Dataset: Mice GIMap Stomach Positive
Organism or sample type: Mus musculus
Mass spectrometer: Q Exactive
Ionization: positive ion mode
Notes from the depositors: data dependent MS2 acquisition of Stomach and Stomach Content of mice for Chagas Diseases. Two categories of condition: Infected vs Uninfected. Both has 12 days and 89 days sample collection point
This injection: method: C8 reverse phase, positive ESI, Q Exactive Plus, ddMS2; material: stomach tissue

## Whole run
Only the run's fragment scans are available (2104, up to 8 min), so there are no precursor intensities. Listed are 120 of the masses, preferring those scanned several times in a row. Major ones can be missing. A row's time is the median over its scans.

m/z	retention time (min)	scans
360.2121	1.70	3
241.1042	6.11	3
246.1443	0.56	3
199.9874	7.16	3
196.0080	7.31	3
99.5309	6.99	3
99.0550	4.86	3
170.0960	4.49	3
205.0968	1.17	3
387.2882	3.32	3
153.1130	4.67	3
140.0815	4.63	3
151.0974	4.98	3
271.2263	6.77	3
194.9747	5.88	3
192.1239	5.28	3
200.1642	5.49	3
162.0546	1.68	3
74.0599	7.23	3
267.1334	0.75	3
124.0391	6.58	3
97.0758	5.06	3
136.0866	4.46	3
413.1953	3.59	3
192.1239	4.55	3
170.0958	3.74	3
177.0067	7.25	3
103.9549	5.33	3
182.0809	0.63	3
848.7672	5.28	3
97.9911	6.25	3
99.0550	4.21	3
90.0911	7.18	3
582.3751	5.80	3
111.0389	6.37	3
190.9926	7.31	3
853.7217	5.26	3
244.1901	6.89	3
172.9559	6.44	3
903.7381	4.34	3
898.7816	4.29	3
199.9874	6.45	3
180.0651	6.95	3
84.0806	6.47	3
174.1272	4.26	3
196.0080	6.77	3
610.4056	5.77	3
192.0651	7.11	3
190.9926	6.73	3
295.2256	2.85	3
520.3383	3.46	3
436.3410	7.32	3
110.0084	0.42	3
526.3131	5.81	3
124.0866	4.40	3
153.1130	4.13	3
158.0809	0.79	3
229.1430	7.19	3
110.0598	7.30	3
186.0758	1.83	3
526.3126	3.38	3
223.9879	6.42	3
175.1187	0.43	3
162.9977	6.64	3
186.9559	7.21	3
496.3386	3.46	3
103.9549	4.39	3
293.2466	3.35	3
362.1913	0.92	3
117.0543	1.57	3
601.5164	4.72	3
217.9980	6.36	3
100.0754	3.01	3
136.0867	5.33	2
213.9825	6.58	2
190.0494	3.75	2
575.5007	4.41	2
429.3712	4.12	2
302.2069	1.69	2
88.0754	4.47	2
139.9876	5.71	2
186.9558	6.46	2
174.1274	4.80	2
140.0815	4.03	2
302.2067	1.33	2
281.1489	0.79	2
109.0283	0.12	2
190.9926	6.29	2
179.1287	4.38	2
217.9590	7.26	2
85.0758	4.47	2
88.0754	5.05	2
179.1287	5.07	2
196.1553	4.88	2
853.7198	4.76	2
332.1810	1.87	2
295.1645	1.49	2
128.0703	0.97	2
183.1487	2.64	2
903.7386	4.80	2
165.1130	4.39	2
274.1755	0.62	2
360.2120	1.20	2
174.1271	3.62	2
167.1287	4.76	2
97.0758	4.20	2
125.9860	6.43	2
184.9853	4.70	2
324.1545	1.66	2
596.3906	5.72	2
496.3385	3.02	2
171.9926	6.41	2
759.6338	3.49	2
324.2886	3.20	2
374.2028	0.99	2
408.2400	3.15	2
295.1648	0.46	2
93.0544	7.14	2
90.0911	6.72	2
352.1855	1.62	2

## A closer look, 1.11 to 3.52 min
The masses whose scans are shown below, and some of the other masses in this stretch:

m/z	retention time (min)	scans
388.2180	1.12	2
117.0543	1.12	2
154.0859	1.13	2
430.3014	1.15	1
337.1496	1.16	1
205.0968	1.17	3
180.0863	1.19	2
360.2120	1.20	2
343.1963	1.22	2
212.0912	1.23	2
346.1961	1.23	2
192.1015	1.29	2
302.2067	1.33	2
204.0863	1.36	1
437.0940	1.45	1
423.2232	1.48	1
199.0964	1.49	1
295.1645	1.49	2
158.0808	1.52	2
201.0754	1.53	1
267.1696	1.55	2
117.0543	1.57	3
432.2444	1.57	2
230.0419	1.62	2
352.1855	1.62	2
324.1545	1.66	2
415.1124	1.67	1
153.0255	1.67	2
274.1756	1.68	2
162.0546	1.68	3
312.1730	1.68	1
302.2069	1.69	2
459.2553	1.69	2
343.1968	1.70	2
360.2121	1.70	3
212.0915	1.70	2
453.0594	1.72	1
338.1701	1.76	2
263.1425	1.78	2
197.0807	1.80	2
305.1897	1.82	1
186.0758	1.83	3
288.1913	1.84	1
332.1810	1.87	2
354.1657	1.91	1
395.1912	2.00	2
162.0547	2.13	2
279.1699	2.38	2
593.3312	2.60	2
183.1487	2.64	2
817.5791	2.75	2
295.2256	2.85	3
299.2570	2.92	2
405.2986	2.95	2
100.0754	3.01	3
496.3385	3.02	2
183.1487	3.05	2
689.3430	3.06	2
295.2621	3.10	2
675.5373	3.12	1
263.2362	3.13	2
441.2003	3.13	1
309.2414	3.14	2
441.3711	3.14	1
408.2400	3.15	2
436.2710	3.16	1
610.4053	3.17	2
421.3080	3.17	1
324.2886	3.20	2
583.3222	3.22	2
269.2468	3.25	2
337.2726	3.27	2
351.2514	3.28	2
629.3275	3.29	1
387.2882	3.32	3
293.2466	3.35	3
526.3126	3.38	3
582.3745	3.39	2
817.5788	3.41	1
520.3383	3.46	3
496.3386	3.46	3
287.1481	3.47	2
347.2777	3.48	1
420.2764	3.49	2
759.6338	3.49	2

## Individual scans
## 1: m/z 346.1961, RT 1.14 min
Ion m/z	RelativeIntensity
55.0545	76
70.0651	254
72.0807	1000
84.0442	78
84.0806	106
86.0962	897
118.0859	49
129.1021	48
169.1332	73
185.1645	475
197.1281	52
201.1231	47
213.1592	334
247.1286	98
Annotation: C15H28N3O6+; most likely C15H27N3O6 as [M+H]+. No structure assigned. Likely class: Polypeptides.
Annotated peaks: 247.1286 = C10H19N2O5+ (C5H9NO lost) | 213.1592 = C11H21N2O2+ | 201.1231 = C9H17N2O3+ | 197.1281 = C10H17N2O2+ | 185.1645 = C10H21N2O+ | 169.1332 = C9H17N2O+ | 129.1021 = C6H13N2O+ | 118.0859 = C5H12NO2+ | 86.0962 = C5H12N+ | 84.0806 = C5H10N+ | 84.0442 = C4H6NO+ | 72.0807 = C4H10N+ | 70.0651 = C4H8N+ | 55.0545 = C4H7+
Possible structures for C15H27N3O6 [M+H]+ (probability): Val-Leu-Asp, CC(C)CC(NC(=O)C(N)C(C)C)C(=O)NC(CC(=O)O)C(=O)O: 0.11 | Val-Ile-Asp, CCC(C)C(NC(=O)C(N)C(C)C)C(=O)NC(CC(=O)O)C(=O)O: 0.05 | Leu-Val-Asp, CC(C)CC(N)C(=O)NC(C(=O)NC(CC(=O)O)C(=O)O)C(C)C: 0.03 | other: 0.81

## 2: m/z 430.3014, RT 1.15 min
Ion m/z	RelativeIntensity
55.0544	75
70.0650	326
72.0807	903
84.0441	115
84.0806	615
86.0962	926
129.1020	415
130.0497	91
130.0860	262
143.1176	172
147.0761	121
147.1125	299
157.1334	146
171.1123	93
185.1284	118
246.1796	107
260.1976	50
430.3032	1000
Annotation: [M+H]+ of C20H39N5O5; a weak lead is CCC(C)C(N)C(=O)NC(C(=O)NC(C)C(=O)NC(CCCCN)C(=O)O)C(C)C or something close to it. Likely class: Polypeptides.
Annotated peaks: 430.3032 = C20H40N5O5+ precursor | 246.1796 = C11H24N3O3+ | 185.1284 = C9H17N2O2+ | 171.1123 = C8H15N2O2+ | 157.1334 = C8H17N2O+ | 147.1125 = C6H15N2O2+ | 147.0761 = C5H11N2O3+ | 143.1176 = C7H15N2O+ | 130.0860 = C6H12NO2+ | 130.0497 = C5H8NO3+ | 129.1020 = C6H13N2O+ | 86.0962 = C5H12N+ | 84.0806 = C5H10N+ | 84.0441 = C4H6NO+ | 72.0807 = C4H10N+ | 70.0650 = C4H8N+ | 55.0544 = C4H7+

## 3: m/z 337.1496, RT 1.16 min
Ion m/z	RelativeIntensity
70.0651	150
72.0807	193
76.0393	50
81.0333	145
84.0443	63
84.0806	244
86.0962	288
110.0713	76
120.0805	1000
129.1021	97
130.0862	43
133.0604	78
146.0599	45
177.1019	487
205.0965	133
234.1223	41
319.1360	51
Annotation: [M+H]+ of C15H20N4O5; a weak lead is NCC(=O)NC(Cc1ccccc1)C(=O)NCC(=O)NCC(=O)O or something close to it. Likely class: Polypeptides.
Annotated peaks: 234.1223 = C12H16N3O2+ | 205.0965 = C11H13N2O2+ | 177.1019 = C10H13N2O+ | 146.0599 = C9H8NO+ | 133.0604 = C4H9N2O3+ | 130.0862 = C6H12NO2+ | 129.1021 = C6H13N2O+ | 120.0805 = C8H10N+ | 110.0713 = C5H8N3+ | 86.0962 = C5H12N+ | 84.0806 = C5H10N+ | 84.0443 = C4H6NO+ | 81.0333 = C5H5O+ | 76.0393 = C2H6NO2+ | 72.0807 = C4H10N+ | 70.0651 = C4H8N+

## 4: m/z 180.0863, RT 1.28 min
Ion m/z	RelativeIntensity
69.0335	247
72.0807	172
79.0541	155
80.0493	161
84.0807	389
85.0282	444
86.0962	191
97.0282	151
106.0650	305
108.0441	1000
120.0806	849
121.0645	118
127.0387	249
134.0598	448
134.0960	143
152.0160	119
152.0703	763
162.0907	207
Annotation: Tentative composition C6H14NO5+.

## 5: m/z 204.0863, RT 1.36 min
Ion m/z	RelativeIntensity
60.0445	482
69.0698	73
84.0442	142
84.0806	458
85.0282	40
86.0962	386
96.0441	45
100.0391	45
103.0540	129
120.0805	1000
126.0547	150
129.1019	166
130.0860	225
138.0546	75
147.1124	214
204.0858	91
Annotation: The ion is C8H14NO5+.
Annotated peaks: 204.0858 = C8H14NO5+ precursor | 138.0546 = C7H8NO2+ | 130.0860 = C6H12NO2+ (C2H2O3 lost) | 126.0547 = C6H8NO2+ (C2H6O3 lost) | 100.0391 = C4H6NO2+ | 96.0441 = C5H6NO+ | 86.0962 = C5H12N+ | 85.0282 = C4H5O2+ | 84.0806 = C5H10N+ | 84.0442 = C4H6NO+ | 69.0698 = C5H9+ | 60.0445 = C2H6NO+

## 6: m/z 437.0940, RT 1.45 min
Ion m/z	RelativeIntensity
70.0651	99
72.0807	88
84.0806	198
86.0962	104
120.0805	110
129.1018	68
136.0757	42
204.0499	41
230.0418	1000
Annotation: Candidate ion formulas, none certain: C15H22N2O11P+ 0.54; C20H18N2NaO8+ 0.20. The first would be C15H21N2O11P as [M+H]+. Assuming C15H22N2O11P+: peaks explained: 230.0418 C5H13NO7P+, 204.0499 C7H10NO6+, 136.0757 C8H10NO+, 129.1018 C6H13N2O+, 120.0805 C8H10N+, 86.0962 C5H12N+, 84.0806 C5H10N+, 72.0807 C4H10N+, 70.0651 C4H8N+.

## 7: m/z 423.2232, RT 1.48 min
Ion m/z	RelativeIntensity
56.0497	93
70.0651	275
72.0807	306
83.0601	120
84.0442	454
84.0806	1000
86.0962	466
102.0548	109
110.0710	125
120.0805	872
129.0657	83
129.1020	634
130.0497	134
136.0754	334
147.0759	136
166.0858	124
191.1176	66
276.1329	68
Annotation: [M+H]+ of C20H30N4O6; a weak lead is glutamylphenylalanyllysine, NCCCCC(NC(=O)C(Cc1ccccc1)NC(=O)C(N)CCC(=O)O)C(=O)O or something close to it.
Annotated peaks: 276.1329 = C14H18N3O3+ | 191.1176 = C11H15N2O+ | 166.0858 = C9H12NO2+ | 147.0759 = C5H11N2O3+ | 136.0754 = C8H10NO+ | 130.0497 = C5H8NO3+ | 129.1020 = C6H13N2O+ | 129.0657 = C5H9N2O2+ | 120.0805 = C8H10N+ | 110.0710 = C5H8N3+ | 102.0548 = C4H8NO2+ | 86.0962 = C5H12N+ | 84.0806 = C5H10N+ | 84.0442 = C4H6NO+ | 83.0601 = C4H7N2+ | 72.0807 = C4H10N+ | 70.0651 = C4H8N+ | 56.0497 = C3H6N+

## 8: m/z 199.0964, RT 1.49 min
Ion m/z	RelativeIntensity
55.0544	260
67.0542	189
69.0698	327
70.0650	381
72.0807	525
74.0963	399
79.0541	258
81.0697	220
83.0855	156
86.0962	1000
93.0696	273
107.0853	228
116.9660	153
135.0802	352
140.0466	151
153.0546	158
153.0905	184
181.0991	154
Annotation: Neutral losses: CH2O2 to 153.0905, C2H6O to 153.0546, CH2O2 + H2O to 135.0802, C5H8O4 to 67.0542. By mass alone: 153.0546 C8H9O3+, 135.0802 C9H11O+, 107.0853 C8H11+, 93.0696 C7H9+, 83.0855 C6H11+, 81.0697 C6H9+, 79.0541 C6H7+, 70.0650 C4H8N+, 69.0698 C5H9+, 67.0542 C5H7+, 55.0544 C4H7+.

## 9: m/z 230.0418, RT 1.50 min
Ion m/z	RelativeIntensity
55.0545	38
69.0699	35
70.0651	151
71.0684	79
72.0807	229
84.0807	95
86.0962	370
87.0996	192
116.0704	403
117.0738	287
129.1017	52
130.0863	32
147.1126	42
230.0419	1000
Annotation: Tentative composition C10H9NNaO4+. Another ion of the same compound would help confirm this. Some main peaks are unassigned, so the spectrum may be mixed.

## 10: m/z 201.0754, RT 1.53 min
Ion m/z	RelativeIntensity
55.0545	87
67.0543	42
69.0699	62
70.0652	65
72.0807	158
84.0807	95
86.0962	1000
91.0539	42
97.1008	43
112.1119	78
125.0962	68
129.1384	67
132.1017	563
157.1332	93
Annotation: By mass alone: 125.0962 C8H13O+, 70.0652 C4H8N+, 69.0699 C5H9+, 55.0545 C4H7+.

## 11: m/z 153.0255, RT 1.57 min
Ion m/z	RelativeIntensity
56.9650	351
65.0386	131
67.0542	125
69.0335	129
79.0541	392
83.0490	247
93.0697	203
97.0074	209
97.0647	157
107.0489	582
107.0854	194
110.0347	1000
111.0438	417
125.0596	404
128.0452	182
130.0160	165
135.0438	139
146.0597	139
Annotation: By mass alone: 107.0489 C7H7O+, 79.0541 C6H7+.

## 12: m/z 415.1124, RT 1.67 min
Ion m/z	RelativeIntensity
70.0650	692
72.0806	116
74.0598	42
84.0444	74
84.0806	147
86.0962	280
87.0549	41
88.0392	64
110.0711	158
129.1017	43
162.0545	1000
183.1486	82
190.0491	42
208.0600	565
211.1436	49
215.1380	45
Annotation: Tentative composition C20H19N2O8+.
Annotated peaks: 208.0600 = C10H10NO4+ | 190.0491 = C10H8NO3+ | 162.0545 = C9H8NO2+ | 88.0392 = C3H6NO2+ | 87.0549 = C3H7N2O+ | 84.0806 = C5H10N+ | 84.0444 = C4H6NO+ | 74.0598 = C3H8NO+ | 72.0806 = C4H10N+ | 70.0650 = C4H8N+

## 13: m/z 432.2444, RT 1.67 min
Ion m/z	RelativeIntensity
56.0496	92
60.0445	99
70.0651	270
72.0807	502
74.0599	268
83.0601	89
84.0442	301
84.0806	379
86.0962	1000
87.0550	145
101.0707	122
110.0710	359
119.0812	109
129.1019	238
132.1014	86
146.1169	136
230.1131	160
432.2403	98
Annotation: Tentative composition C18H34N5O7+.
Annotated peaks: 432.2403 = C18H34N5O7+ precursor | 230.1131 = C9H16N3O4+ | 146.1169 = C7H16NO2+ | 132.1014 = C6H14NO2+ | 129.1019 = C6H13N2O+ | 119.0812 = C4H11N2O2+ | 110.0710 = C5H8N3+ | 101.0707 = C4H9N2O+ | 87.0550 = C3H7N2O+ | 86.0962 = C5H12N+ | 84.0806 = C5H10N+ | 84.0442 = C4H6NO+ | 83.0601 = C4H7N2+ | 74.0599 = C3H8NO+ | 72.0807 = C4H10N+ | 70.0651 = C4H8N+ | 60.0445 = C2H6NO+ | 56.0496 = C3H6N+

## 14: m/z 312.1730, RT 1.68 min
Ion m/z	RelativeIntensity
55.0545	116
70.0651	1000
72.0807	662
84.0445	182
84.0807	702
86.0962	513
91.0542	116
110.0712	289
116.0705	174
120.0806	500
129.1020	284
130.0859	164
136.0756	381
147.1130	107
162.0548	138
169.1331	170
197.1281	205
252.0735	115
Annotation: By mass alone: 169.1331 C9H17N2O+, 147.1130 C6H15N2O2+, 136.0756 C8H10NO+, 130.0859 C6H12NO2+, 129.1020 C6H13N2O+, 120.0806 C8H10N+, 116.0705 C5H10NO2+, 110.0712 C5H8N3+, 91.0542 C7H7+, 86.0962 C5H12N+, 84.0807 C5H10N+, 84.0445 C4H6NO+, 72.0807 C4H10N+, 70.0651 C4H8N+, 55.0545 C4H7+. Candidate ion formulas, none certain: C15H26N3O2S+ 0.45.

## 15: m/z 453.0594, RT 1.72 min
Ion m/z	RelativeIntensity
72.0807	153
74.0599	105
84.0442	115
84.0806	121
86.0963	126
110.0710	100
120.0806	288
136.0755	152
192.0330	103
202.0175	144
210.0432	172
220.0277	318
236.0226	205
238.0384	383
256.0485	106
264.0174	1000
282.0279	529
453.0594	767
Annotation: By mass alone: 136.0755 C8H10NO+, 120.0806 C8H10N+, 110.0710 C5H8N3+, 86.0963 C5H12N+, 84.0806 C5H10N+, 84.0442 C4H6NO+, 74.0599 C3H8NO+, 72.0807 C4H10N+.

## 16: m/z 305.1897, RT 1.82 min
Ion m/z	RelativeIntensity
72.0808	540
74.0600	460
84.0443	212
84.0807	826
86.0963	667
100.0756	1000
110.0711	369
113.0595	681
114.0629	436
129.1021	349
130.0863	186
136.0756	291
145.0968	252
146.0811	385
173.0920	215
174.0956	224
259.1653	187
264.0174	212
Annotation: C13H26N3O5+; most likely C13H25N3O5 as [M+H]+. No structure assigned. What was isolated is the M+1 isotope of that ion.

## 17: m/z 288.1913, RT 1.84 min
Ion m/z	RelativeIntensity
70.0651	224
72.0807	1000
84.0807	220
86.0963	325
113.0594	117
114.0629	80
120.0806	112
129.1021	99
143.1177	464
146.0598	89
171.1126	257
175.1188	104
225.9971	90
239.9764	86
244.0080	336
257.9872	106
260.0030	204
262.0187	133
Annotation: Tentative composition C13H26N3O4+. Another ion of the same compound would help confirm this.
Annotated peaks: 171.1126 = C8H15N2O2+ | 146.0598 = C9H8NO+ | 143.1177 = C7H15N2O+ | 129.1021 = C6H13N2O+ | 120.0806 = C8H10N+ | 113.0594 = C6H9O2+ | 86.0963 = C5H12N+ | 84.0807 = C5H10N+ | 72.0807 = C4H10N+ | 70.0651 = C4H8N+

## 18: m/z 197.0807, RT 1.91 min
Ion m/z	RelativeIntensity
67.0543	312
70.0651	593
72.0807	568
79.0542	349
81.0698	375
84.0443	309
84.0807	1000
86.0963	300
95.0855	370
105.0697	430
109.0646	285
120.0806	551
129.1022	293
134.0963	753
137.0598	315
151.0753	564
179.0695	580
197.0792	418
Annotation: Neutral losses: H2O to 179.0695, CH2O2 to 151.0753, C2H4O2 to 137.0598. By mass alone: 137.0598 C8H9O2+, 134.0963 C9H12N+, 120.0806 C8H10N+, 109.0646 C7H9O+, 105.0697 C8H9+, 95.0855 C7H11+, 81.0698 C6H9+, 79.0542 C6H7+, 67.0543 C5H7+.

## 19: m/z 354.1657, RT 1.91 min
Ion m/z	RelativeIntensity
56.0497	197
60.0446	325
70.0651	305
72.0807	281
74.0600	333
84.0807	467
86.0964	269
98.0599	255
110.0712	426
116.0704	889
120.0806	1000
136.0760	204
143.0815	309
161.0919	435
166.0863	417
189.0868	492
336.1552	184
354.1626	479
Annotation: Likely Ser-Thr-Phe, CC(O)C(NC(=O)C(N)CO)C(=O)NC(Cc1ccccc1)C(=O)O or a close isomer (C16H23N3O6, [M+H]+). Likely class: Polypeptides.
Annotated peaks: 354.1626 = C16H24N3O6+ precursor | 336.1552 = C16H22N3O5+ (H2O lost) | 189.0868 = C7H13N2O4+ | 166.0863 = C9H12NO2+ | 161.0919 = C6H13N2O3+ | 143.0815 = C6H11N2O2+ | 136.0760 = C8H10NO+ | 120.0806 = C8H10N+ | 116.0704 = C5H10NO2+ | 110.0712 = C5H8N3+ | 98.0599 = C5H8NO+ | 86.0964 = C5H12N+ | 84.0807 = C5H10N+ | 74.0600 = C3H8NO+ | 72.0807 = C4H10N+ | 70.0651 = C4H8N+ | 60.0446 = C2H6NO+ | 56.0497 = C3H6N+

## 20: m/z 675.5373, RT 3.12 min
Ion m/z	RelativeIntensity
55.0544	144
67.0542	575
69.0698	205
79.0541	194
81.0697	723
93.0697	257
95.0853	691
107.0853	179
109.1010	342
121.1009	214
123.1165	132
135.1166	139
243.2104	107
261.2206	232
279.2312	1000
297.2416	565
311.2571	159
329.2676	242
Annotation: Candidate ion formulas, none certain: C38H75O9+ 0.53. The first would be C38H74O9 as [M+H]+. Assuming C38H75O9+: peaks explained: 329.2676 C19H37O4+, 311.2571 C19H35O3+, 297.2416 C18H33O3+, 279.2312 C18H31O2+, 261.2206 C18H29O+, 243.2104 C18H27+, 135.1166 C10H15+, 123.1165 C9H15+, 121.1009 C9H13+, 109.1010 C8H13+, 107.0853 C8H11+, 95.0853 C7H11+, 93.0697 C7H9+, 81.0697 C6H9+, 79.0541 C6H7+, 69.0698 C5H9+, 67.0542 C5H7+, 55.0544 C4H7+.

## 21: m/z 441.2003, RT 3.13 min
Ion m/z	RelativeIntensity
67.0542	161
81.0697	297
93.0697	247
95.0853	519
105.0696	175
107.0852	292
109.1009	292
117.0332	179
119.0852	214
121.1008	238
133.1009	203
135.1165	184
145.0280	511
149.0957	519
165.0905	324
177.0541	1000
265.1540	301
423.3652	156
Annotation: [M+H]+ of C24H28N2O6, probably Diferuloyl putrescine, COc1cc(C=CC(=O)NCCCCNC(=O)C=Cc2ccc(O)c(OC)c2)ccc1O. Likely class: Cinnamic acids and derivatives. A better scan would help confirm this.
Annotated peaks: 265.1540 = C14H21N2O3+ (piece *NCCCCNC(=O)C=Cc1ccc(O)c(OC)c1) | 177.0541 = C10H9O3+ feruloyl acylium | 165.0905 = C10H13O2+ | 149.0957 = C10H13O+ | 145.0280 = C9H5O2+ | 135.1165 = C10H15+ | 133.1009 = C10H13+ | 121.1008 = C9H13+ | 119.0852 = C9H11+ | 117.0332 = C8H5O+ | 109.1009 = C8H13+ | 107.0852 = C8H11+ | 105.0696 = C8H9+ | 95.0853 = C7H11+ | 93.0697 = C7H9+ | 81.0697 = C6H9+ | 67.0542 = C5H7+
Possible structures for C24H28N2O6 [M+H]+ (probability): Diferuloyl putrescine, COc1cc(C=CC(=O)NCCCCNC(=O)C=Cc2ccc(O)c(OC)c2)ccc1O: 0.75 | other: 0.25

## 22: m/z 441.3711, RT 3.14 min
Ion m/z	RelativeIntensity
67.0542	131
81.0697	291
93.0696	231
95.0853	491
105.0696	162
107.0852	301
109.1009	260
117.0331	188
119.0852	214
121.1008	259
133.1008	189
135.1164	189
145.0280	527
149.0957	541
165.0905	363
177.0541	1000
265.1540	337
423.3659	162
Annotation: The ion is C30H49O2+. Likely class: Prenol lipids.
Annotated peaks: 165.0905 = C10H13O2+ | 149.0957 = C10H13O+ | 145.0280 = C9H5O2+ | 135.1164 = C10H15+ | 133.1008 = C10H13+ | 121.1008 = C9H13+ | 119.0852 = C9H11+ | 117.0331 = C8H5O+ | 109.1009 = C8H13+ | 107.0852 = C8H11+ | 105.0696 = C8H9+ | 95.0853 = C7H11+ | 93.0696 = C7H9+ | 81.0697 = C6H9+ | 67.0542 = C5H7+

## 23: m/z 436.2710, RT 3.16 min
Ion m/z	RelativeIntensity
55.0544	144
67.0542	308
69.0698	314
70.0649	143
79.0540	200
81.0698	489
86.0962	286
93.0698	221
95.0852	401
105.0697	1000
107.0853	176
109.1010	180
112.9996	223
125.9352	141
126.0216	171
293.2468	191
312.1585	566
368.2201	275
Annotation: By mass alone: 109.1010 C8H13+, 107.0853 C8H11+, 105.0697 C8H9+, 95.0852 C7H11+, 93.0698 C7H9+, 86.0962 C5H12N+, 81.0698 C6H9+, 79.0540 C6H7+, 70.0649 C4H8N+, 69.0698 C5H9+, 67.0542 C5H7+, 55.0544 C4H7+. Candidate ion formulas, none certain: C23H39N3O3P+ 0.39; C21H42NO6S+ 0.16.

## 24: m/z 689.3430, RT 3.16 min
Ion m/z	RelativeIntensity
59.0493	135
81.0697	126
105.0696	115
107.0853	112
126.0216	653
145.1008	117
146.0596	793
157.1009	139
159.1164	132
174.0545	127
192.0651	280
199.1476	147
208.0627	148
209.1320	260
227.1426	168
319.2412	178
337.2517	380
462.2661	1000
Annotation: By mass alone: 159.1164 C12H15+, 157.1009 C12H13+, 145.1008 C11H13+, 107.0853 C8H11+, 105.0696 C8H9+, 81.0697 C6H9+, 59.0493 C3H7O+.

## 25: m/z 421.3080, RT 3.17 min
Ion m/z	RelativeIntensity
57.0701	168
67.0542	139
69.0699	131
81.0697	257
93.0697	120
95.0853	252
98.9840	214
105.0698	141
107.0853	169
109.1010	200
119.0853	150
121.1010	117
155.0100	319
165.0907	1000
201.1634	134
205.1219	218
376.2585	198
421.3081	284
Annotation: Tentative composition C29H41O2+.
Annotated peaks: 421.3081 = C29H41O2+ precursor | 205.1219 = C13H17O2+ | 201.1634 = C15H21+ | 165.0907 = C10H13O2+ | 121.1010 = C9H13+ | 119.0853 = C9H11+ | 109.1010 = C8H13+ | 107.0853 = C8H11+ | 105.0698 = C8H9+ | 95.0853 = C7H11+ | 93.0697 = C7H9+ | 81.0697 = C6H9+ | 69.0699 = C5H9+ | 67.0542 = C5H7+ | 57.0701 = C4H9+
Possible structures (probability): CC(C)=CCCC(C)=CC=CC(C)=CC=CC1(C)CCc2c(C)c(O)c(C)c(C)c2O1 as [M+H]+: 0.19 | COc1cc(C)c(OC)c(CC=C(C)CC(O)C=C(C)CCC=C(C)C(O)CC=C(C)C)c1 as [M+H-2H2O]+ (in silico): 0.05 | CC(=CCCC(C)=CCCC1(C)CCc2c(C)c(O)c(C)c(C)c2O1)CCC=C(CO)CO as [M+H-2H2O]+: 0.03 | other: 0.73

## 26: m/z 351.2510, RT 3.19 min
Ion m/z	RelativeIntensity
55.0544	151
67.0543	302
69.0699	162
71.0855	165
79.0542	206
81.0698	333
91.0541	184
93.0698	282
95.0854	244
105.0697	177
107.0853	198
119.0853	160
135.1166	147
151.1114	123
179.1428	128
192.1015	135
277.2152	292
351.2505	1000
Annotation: By mass alone: 151.1114 C10H15O+, 135.1166 C10H15+, 119.0853 C9H11+, 107.0853 C8H11+, 105.0697 C8H9+, 95.0854 C7H11+, 93.0698 C7H9+, 91.0541 C7H7+, 81.0698 C6H9+, 79.0542 C6H7+, 71.0855 C5H11+, 69.0699 C5H9+, 67.0543 C5H7+, 55.0544 C4H7+.

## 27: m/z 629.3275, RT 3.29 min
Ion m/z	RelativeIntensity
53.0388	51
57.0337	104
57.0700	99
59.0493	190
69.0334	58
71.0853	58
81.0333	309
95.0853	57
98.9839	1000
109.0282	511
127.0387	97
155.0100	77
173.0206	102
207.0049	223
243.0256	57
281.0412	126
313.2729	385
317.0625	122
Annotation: Candidate ion formulas, none certain: C28H54O13P+ 0.74; C33H50NaO10+ 0.25. The first would be C28H53O13P as [M+H]+. Assuming C28H54O13P+: assigned ions: 317.0625 C9H18O10P+, 313.2729 C19H37O3+, 281.0412 C9H14O8P+, 243.0256 C6H12O8P+, 207.0049 C6H8O6P+, 173.0206 C3H10O6P+, 155.0100 C3H8O5P+, 127.0387 C6H7O3+, 109.0282 C6H5O2+, 98.9839 H4O4P+, 95.0853 C7H11+, 81.0333 C5H5O+, 71.0853 C5H11+, 69.0334 C4H5O+, 59.0493 C3H7O+, 57.0700 C4H9+, 57.0337 C3H5O+, 53.0388 C4H5+.

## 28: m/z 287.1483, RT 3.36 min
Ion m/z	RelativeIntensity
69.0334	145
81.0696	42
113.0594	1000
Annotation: [M+H]+ of C14H22O6; a weak lead is C=C(C)C(=O)OCCOCCOCCOC(=O)C(=C)C or something close to it. Likely class: Carboxylic acids and derivatives.
Annotated peaks: 113.0594 = C6H9O2+ | 81.0696 = C6H9+ | 69.0334 = C4H5O+
Possible structures for C14H22O6 [M+H]+ (probability): C=C(C)C(=O)OCCOCCOCCOC(=O)C(=C)C: 0.42 | other: 0.58

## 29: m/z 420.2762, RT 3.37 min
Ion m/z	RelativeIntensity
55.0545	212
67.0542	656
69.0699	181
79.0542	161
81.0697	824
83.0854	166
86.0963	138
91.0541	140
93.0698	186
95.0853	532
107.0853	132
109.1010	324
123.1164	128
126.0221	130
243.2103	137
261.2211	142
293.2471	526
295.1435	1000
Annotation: Candidate ion formulas, none certain: C21H42NO5S+ 0.66. The first would be C21H41NO5S as [M+H]+. Assuming C21H42NO5S+: fragments: 293.2471 C19H33O2+, 261.2211 C18H29O+, 243.2103 C18H27+, 126.0221 C2H8NO3S+, 123.1164 C9H15+, 109.1010 C8H13+, 107.0853 C8H11+, 95.0853 C7H11+, 93.0698 C7H9+, 91.0541 C7H7+, 86.0963 C5H12N+, 83.0854 C6H11+, 81.0697 C6H9+, 79.0542 C6H7+, 69.0699 C5H9+, 67.0542 C5H7+, 55.0545 C4H7+.

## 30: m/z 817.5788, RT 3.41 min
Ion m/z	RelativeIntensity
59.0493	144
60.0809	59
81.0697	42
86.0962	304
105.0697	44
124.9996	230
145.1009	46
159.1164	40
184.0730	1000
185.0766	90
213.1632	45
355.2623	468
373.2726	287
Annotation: By mass alone: 86.0962 C5H12N+, 60.0809 C3H10N+, 59.0493 C3H7O+.

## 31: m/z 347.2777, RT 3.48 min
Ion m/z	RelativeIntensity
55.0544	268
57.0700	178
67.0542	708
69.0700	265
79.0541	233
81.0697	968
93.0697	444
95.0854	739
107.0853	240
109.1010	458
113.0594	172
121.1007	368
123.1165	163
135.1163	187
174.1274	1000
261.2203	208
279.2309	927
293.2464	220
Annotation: C19H39O5+; most likely C19H38O5 as [M+H]+. No structure assigned. Likely class: Fatty Acyls.
Annotated peaks: 293.2464 = C19H33O2+ (3 H2O lost) | 279.2309 = C18H31O2+ | 261.2203 = C18H29O+ | 135.1163 = C10H15+ | 123.1165 = C9H15+ | 121.1007 = C9H13+ | 113.0594 = C6H9O2+ | 109.1010 = C8H13+ | 107.0853 = C8H11+ | 95.0854 = C7H11+ | 93.0697 = C7H9+ | 81.0697 = C6H9+ | 79.0541 = C6H7+ | 69.0700 = C5H9+ | 67.0542 = C5H7+ | 57.0700 = C4H9+ | 55.0544 = C4H7+

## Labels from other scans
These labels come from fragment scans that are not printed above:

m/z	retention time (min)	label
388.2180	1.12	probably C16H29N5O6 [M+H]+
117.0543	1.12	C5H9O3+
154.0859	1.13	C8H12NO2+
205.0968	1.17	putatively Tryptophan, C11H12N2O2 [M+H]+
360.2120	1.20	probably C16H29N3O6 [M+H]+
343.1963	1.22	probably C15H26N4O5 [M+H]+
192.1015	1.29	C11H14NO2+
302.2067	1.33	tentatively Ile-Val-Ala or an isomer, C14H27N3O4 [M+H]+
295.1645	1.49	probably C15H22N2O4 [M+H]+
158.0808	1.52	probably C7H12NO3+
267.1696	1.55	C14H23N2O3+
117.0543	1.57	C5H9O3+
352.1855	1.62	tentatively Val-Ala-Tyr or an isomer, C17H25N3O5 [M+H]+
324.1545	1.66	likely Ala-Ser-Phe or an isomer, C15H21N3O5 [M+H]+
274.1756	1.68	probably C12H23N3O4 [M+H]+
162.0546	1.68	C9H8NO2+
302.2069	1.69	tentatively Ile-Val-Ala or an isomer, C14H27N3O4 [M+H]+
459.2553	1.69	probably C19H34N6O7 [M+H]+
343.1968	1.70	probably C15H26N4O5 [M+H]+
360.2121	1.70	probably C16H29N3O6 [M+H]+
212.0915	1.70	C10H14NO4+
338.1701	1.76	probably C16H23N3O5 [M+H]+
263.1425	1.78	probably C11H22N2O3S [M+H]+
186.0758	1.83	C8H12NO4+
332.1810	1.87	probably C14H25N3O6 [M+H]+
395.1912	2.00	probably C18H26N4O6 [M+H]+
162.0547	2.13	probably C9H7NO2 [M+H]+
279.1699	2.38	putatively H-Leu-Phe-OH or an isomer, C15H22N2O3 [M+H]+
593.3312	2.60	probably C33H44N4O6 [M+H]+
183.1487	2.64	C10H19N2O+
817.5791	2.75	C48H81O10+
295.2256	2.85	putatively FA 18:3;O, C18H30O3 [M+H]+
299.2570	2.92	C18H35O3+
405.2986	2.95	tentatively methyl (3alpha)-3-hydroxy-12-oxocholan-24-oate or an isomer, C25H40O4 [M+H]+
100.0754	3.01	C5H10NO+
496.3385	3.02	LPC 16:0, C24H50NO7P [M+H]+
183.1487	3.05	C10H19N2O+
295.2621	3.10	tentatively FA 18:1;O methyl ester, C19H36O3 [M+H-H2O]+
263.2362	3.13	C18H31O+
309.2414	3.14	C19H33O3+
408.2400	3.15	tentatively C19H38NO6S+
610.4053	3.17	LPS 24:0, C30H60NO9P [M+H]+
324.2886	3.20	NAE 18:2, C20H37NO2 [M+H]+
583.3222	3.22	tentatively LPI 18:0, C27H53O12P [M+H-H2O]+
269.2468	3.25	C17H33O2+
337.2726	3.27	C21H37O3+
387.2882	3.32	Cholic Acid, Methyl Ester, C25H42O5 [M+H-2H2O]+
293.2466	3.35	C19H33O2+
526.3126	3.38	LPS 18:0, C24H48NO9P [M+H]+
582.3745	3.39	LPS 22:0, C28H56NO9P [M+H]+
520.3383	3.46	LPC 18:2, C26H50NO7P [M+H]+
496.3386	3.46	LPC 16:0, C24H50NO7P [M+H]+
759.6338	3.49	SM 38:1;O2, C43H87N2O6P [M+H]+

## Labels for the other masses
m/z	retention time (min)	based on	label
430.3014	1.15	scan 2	tentatively CCC(C)C(N)C(=O)NC(C(=O)NC(C)C(=O)NC(CCCCN)C(=O)O)C(C)C or an isomer, C20H39N5O5 [M+H]+
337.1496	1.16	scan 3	tentatively NCC(=O)NC(Cc1ccccc1)C(=O)NCC(=O)NCC(=O)O or an isomer, C15H20N4O5 [M+H]+
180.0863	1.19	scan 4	tentatively C6H14NO5+
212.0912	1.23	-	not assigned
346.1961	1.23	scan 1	probably C15H27N3O6 [M+H]+
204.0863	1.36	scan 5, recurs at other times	C8H14NO5+ (perhaps background, or a peak's tail)
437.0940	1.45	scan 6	not assigned
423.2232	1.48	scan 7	tentatively glutamylphenylalanyllysine or an isomer, C20H30N4O6 [M+H]+
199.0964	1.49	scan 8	not assigned
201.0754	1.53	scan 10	not assigned
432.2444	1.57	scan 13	tentatively C18H34N5O7+
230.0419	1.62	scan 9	tentatively C10H9NNaO4+ (the spectrum may be mixed)
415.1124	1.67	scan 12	tentatively C20H19N2O8+
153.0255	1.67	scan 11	not assigned
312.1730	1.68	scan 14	not assigned
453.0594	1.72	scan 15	not assigned
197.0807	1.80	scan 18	not assigned
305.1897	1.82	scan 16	perhaps an isotope peak of C13H26N3O5+
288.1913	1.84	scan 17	tentatively C13H26N3O4+
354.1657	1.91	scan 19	likely Ser-Thr-Phe or an isomer, C16H23N3O6 [M+H]+
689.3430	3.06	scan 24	not assigned
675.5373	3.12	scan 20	not assigned
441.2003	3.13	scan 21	likely Diferuloyl putrescine, C24H28N2O6 [M+H]+
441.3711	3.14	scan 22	C30H49O2+
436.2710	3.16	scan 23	not assigned
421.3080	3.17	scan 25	tentatively C29H41O2+
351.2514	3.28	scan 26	not assigned
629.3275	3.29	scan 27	not assigned
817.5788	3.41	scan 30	not assigned
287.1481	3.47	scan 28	tentatively C=C(C)C(=O)OCCOCCOCCOC(=O)C(=C)C or an isomer, C14H22O6 [M+H]+, usually a lab contaminant
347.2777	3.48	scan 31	probably C19H38O5 [M+H]+
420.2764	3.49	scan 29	not assigned